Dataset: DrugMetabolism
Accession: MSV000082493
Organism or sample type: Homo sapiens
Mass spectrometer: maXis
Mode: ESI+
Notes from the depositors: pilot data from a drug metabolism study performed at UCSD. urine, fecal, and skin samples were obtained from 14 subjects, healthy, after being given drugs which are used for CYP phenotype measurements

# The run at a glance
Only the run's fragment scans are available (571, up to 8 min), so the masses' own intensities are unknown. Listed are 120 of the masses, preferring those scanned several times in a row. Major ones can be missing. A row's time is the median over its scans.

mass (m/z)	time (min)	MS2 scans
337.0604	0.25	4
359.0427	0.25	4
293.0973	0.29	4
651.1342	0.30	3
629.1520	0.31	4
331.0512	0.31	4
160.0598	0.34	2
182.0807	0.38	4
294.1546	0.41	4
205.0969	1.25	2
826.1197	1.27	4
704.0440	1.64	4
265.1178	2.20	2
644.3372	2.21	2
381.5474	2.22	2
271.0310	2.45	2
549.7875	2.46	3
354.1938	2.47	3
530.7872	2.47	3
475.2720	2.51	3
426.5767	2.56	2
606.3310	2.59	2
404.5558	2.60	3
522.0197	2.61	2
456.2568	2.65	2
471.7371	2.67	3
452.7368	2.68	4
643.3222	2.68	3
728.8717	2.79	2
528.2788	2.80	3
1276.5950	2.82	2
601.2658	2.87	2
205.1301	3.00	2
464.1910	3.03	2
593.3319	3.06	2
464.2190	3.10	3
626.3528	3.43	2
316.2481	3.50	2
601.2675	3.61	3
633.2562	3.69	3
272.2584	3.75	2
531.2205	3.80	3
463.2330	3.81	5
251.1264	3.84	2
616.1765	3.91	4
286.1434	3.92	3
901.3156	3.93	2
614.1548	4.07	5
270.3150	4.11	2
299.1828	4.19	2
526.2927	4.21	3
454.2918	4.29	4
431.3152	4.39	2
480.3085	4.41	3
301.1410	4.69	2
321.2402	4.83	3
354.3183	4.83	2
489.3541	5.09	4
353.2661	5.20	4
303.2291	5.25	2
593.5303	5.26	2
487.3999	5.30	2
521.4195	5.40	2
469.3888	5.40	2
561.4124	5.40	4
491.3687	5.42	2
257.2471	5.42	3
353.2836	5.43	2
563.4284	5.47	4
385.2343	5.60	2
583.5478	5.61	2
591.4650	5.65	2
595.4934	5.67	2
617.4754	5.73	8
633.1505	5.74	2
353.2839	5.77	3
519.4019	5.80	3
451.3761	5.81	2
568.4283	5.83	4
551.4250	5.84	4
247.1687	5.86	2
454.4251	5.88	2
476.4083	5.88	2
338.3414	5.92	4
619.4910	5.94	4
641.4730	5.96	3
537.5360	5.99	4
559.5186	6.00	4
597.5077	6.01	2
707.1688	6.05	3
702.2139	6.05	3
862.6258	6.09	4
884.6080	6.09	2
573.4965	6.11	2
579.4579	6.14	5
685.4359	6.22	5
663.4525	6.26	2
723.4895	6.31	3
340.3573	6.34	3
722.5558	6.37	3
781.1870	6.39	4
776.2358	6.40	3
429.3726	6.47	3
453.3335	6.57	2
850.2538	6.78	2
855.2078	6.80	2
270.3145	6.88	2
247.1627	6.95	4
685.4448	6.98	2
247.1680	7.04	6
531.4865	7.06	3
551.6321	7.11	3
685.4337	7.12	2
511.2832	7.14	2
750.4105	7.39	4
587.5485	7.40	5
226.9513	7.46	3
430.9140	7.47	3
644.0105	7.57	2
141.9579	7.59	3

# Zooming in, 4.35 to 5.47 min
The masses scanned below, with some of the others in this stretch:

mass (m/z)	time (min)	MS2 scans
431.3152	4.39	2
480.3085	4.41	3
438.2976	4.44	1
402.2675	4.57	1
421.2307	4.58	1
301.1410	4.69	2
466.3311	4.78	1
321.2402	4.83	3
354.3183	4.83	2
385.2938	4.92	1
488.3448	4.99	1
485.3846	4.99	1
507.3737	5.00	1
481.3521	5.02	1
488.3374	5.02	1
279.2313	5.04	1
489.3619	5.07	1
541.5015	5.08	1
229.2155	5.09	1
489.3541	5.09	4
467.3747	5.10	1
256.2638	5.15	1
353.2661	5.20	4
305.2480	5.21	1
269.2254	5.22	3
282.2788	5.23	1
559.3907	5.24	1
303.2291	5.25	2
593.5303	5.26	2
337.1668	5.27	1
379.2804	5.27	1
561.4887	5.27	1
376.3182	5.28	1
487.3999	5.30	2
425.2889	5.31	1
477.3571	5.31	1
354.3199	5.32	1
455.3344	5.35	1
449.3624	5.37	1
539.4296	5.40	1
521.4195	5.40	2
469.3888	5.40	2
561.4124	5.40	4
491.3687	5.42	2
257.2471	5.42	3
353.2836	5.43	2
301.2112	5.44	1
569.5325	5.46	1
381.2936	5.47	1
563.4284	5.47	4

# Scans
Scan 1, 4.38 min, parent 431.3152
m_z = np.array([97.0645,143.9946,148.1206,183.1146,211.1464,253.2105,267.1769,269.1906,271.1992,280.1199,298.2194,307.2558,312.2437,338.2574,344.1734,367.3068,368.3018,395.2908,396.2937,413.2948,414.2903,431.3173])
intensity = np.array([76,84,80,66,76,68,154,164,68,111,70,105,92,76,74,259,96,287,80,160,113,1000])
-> Ion formula C27H43O4+; adduct and structure open. This scan alone may not settle the call.

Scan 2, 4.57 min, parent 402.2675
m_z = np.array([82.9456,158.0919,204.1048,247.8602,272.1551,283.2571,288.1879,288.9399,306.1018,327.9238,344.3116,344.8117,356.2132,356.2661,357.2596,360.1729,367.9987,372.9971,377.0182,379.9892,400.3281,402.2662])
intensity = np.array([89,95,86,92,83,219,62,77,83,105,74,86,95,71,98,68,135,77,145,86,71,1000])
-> Tentative composition C24H36NO4+. This scan alone may not settle the call.

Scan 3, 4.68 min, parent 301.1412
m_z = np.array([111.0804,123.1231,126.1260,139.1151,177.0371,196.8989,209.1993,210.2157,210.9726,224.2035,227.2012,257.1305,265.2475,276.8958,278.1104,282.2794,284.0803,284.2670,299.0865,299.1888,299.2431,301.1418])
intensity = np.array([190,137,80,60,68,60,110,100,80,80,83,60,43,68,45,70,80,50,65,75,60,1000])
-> Tentative composition C16H22NaO4+. This scan alone may not settle the call.

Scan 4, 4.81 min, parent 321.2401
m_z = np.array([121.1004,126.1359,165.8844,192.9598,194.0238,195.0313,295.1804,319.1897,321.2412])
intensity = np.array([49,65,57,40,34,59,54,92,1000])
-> Tentative composition C20H33O3+. This scan alone may not settle the call.

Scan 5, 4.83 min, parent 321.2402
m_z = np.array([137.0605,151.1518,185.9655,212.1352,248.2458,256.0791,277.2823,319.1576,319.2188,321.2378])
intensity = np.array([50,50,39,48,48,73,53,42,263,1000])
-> Tentative composition C20H33O3+. This scan alone may not settle the call.

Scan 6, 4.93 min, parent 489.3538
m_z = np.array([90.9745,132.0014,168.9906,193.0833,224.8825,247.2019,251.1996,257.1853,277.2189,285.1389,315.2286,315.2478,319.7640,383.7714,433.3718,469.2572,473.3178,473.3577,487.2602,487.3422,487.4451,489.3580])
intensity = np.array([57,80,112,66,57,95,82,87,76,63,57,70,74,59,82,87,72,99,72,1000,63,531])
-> Tentative composition C30H49O5+. This scan alone may not settle the call.

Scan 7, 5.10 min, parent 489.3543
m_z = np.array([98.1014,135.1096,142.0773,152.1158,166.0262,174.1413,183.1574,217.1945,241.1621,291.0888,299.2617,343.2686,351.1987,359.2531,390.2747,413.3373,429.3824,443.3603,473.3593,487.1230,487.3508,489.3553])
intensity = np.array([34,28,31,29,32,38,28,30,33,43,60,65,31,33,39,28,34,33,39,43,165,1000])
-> Tentative composition C30H49O5+. This scan alone may not settle the call.

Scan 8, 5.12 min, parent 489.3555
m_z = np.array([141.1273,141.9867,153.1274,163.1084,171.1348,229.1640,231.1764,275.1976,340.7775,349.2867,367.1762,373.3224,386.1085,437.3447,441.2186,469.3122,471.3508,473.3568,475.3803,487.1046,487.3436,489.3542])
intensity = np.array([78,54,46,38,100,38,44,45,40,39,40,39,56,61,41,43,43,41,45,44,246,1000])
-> Tentative composition C28H50NaO5+. Another ion of the same compound would help confirm this.

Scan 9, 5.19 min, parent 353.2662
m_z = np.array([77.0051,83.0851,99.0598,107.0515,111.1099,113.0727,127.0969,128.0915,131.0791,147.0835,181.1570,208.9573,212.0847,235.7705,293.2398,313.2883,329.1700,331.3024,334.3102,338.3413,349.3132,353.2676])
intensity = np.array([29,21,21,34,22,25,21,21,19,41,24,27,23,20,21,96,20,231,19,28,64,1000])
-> Ion formula C19H38NaO4+; adduct and structure open. Another ion of the same compound would help confirm this.

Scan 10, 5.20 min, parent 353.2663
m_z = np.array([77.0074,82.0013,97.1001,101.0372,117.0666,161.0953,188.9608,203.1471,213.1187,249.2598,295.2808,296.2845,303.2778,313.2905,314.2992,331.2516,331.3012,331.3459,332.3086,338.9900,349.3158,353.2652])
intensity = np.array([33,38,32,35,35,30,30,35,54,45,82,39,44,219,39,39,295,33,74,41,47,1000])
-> Ion formula C19H38NaO4+; adduct and structure open. Another ion of the same compound would help confirm this.

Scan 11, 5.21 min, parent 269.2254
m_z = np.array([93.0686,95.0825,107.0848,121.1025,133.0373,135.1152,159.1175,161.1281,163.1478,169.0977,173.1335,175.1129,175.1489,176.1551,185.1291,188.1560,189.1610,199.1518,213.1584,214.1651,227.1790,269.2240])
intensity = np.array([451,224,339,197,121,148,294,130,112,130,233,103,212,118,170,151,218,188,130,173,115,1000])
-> Tentative composition C20H29+. (p = 0.84).
Fragment ions:
93.0686: C7H9+
107.0848: C8H11+
135.1152: C10H15+
159.1175: C12H15+
163.1478: C12H19+
173.1335: C13H17+
175.1489: C13H19+
189.1610: C14H21+
227.1790: C17H23+
269.2240: precursor

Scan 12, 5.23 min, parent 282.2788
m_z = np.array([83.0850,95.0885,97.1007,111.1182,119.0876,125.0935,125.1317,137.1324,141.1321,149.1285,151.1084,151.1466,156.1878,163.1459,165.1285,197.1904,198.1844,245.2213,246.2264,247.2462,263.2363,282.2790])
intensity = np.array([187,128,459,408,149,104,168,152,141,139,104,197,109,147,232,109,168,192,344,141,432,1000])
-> Tentative composition C18H36NO+.

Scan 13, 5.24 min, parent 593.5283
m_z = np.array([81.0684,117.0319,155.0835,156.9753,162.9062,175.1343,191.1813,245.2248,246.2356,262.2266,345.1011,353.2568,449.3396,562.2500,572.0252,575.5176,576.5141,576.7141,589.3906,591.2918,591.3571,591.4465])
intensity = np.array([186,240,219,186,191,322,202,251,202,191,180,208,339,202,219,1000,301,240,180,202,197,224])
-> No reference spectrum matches. No confident formula. Mass differences fit H2O to 575.5176.

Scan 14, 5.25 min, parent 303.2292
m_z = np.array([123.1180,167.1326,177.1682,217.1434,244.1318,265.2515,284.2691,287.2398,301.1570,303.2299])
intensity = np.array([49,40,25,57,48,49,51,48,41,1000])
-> Ion formula C18H32NaO2+; adduct and structure open. Another ion of the same compound would help confirm this.

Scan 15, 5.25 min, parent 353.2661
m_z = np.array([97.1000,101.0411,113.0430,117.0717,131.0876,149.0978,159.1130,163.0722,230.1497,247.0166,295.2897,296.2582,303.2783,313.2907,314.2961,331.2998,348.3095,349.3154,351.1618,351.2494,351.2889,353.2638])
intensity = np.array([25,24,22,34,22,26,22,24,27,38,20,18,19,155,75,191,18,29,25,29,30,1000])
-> Ion formula C19H38NaO4+; adduct and structure open. Another ion of the same compound would help confirm this.

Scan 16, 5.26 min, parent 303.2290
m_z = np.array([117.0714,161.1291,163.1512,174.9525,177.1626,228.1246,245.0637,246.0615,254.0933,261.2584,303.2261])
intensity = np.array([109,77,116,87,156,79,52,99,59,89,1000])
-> Ion formula C18H32NaO2+; adduct and structure open. Another ion of the same compound would help confirm this.

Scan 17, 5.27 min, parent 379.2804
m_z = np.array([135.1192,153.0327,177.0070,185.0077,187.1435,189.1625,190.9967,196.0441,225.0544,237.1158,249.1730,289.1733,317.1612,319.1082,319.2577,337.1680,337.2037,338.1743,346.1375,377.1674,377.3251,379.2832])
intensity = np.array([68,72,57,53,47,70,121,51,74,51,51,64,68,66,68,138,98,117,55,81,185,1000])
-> Tentative composition C23H39O4+. This scan alone may not settle the call.

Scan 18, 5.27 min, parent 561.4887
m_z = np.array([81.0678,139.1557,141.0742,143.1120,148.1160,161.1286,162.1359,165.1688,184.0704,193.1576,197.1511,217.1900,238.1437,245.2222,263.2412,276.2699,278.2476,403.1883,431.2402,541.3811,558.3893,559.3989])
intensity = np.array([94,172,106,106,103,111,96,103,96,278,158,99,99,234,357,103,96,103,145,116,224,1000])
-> Tentative composition C36H65O4+. Much of the strong signal is not assigned to this ion.

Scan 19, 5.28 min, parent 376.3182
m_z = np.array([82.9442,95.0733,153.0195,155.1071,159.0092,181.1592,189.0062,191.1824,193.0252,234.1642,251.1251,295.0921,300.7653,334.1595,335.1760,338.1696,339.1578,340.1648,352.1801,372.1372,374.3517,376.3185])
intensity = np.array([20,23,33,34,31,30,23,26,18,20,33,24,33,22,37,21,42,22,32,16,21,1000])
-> Tentative composition C24H42NO2+. This scan alone may not settle the call.

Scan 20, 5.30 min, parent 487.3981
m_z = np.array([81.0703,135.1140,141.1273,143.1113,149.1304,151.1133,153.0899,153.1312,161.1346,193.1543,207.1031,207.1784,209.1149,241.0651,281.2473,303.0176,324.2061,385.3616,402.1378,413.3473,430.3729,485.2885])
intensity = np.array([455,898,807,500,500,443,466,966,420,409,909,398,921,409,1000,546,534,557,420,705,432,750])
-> Tentative composition C28H55O6+. This scan alone may not settle the call. Much of the strong signal is not assigned to this ion.

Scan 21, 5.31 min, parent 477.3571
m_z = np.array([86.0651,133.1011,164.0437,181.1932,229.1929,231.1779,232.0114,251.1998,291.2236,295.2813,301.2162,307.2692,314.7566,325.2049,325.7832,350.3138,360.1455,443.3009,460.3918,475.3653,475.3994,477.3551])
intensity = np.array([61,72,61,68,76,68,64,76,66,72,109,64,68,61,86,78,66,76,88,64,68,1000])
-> Tentative composition C27H50NaO5+. Another ion of the same compound would help confirm this.

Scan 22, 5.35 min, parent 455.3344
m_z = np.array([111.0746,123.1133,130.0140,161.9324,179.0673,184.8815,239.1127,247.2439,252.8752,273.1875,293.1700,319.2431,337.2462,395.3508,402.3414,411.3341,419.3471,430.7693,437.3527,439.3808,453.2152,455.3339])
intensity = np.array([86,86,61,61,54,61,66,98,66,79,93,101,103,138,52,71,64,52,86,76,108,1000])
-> Ion formula C24H48NaO6+; adduct and structure open. Another ion of the same compound would help confirm this.

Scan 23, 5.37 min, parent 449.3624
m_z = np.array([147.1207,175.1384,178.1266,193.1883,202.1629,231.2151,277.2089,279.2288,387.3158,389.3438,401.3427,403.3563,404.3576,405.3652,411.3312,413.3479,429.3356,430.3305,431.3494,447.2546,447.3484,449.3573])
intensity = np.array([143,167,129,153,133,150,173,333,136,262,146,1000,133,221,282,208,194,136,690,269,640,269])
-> Tentative composition C28H49O4+.

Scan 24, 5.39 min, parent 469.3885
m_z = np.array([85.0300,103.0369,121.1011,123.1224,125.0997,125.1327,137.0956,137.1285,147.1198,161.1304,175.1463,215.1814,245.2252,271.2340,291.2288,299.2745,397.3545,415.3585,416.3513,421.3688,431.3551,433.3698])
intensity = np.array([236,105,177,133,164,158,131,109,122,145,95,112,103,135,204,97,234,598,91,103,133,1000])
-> Tentative composition C28H53O5+. (p = 0.53).
Fragment ions:
103.0369: C4H7O3+
121.1011: C9H13+
125.1327: C9H17+
137.0956: C9H13O+
161.1304: C12H17+
175.1463: C13H19+
245.2252: C18H29+
415.3585: C28H47O2+
421.3688: C27H49O3+
433.3698: C28H49O3+

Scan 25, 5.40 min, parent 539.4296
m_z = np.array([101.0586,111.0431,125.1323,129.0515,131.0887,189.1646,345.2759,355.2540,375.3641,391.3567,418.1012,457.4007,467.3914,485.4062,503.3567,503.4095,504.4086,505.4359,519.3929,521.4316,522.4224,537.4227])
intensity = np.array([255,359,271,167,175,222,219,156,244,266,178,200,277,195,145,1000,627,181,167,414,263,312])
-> Tentative composition C32H59O6+. This scan alone may not settle the call.

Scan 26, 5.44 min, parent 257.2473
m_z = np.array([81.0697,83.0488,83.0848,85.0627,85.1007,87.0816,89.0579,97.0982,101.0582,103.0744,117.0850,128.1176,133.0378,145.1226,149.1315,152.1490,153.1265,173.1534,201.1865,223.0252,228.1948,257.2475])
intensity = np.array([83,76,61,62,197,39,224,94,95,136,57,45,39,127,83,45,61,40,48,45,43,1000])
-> Ion formula C16H33O2+; adduct and structure open. (p = 0.99).
Fragment ions:
81.0697: C6H9+
83.0488: C5H7O+
83.0848: C6H11+
85.1007: C6H13+
87.0816: C5H11O+
101.0582: C5H9O2+
103.0744: C5H11O2+
145.1226: C8H17O2+
173.1534: C10H21O2+
257.2475: precursor
Candidates for C16H32O2 [M+H]+, with the chance of each:
Methyl pentadecanoate, CCCCCCCCCCCCCCC(=O)OC (0.10)
Palmitic acid, CCCCCCCCCCCCCCCC(=O)O (0.07)
Ethyl myristate, CCCCCCCCCCCCCC(=O)OCC (0.03)
not listed (0.80)

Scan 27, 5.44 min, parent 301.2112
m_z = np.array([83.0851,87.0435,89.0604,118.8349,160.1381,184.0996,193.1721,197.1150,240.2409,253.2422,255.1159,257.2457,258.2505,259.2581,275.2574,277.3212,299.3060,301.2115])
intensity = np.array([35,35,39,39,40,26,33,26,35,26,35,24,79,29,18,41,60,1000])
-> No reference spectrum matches. No confident formula. Small ions: 89.0604 C4H9O2+, 87.0435 C4H7O2+, 83.0851 C6H11+.

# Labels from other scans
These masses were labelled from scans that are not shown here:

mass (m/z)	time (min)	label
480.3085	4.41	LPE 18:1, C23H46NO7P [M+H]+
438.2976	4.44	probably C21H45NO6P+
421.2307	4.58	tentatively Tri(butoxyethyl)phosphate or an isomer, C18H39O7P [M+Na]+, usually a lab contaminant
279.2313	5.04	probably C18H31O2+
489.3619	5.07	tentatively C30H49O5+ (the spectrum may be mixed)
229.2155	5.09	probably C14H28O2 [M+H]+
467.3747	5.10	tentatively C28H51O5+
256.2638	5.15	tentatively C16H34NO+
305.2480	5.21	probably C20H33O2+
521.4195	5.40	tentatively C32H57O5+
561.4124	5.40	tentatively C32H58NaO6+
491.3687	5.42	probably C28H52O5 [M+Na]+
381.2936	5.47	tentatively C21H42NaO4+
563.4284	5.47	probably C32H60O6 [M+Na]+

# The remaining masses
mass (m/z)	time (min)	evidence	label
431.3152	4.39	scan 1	probably C27H43O4+
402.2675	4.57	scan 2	tentatively C24H36NO4+
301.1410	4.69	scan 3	tentatively C16H22NaO4+
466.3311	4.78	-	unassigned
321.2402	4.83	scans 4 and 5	tentatively C20H33O3+
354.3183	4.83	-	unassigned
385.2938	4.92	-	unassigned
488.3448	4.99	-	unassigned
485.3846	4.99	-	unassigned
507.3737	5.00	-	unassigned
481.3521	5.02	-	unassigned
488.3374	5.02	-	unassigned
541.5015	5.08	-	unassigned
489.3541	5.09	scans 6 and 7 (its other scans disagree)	tentatively C30H49O5+
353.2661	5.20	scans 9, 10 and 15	probably C19H38NaO4+
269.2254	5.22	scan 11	tentatively C20H29+
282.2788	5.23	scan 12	tentatively C18H36NO+
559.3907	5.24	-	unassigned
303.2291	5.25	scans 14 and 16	probably C18H32NaO2+
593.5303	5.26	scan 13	unassigned
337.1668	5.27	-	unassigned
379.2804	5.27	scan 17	tentatively C23H39O4+
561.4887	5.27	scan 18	tentatively C36H65O4+ (the spectrum may be mixed)
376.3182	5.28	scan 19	tentatively C24H42NO2+
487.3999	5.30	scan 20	tentatively C28H55O6+ (the spectrum may be mixed)
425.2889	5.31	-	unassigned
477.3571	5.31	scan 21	tentatively C27H50NaO5+
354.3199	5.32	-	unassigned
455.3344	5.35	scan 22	probably C24H48NaO6+
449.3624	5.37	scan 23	tentatively C28H49O4+
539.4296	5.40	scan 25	tentatively C32H59O6+
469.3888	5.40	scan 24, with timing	probably [M+H]+ of the molecule that gives 491.3687 (C28H52O5)
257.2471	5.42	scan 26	C16H33O2+
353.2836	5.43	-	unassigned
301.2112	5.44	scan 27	unassigned
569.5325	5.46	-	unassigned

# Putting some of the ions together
- At 5.42 min, 2 masses probably come from one molecule, C28H52O5: 491.3687 [M+Na]+ and 469.3888 [M+H]+.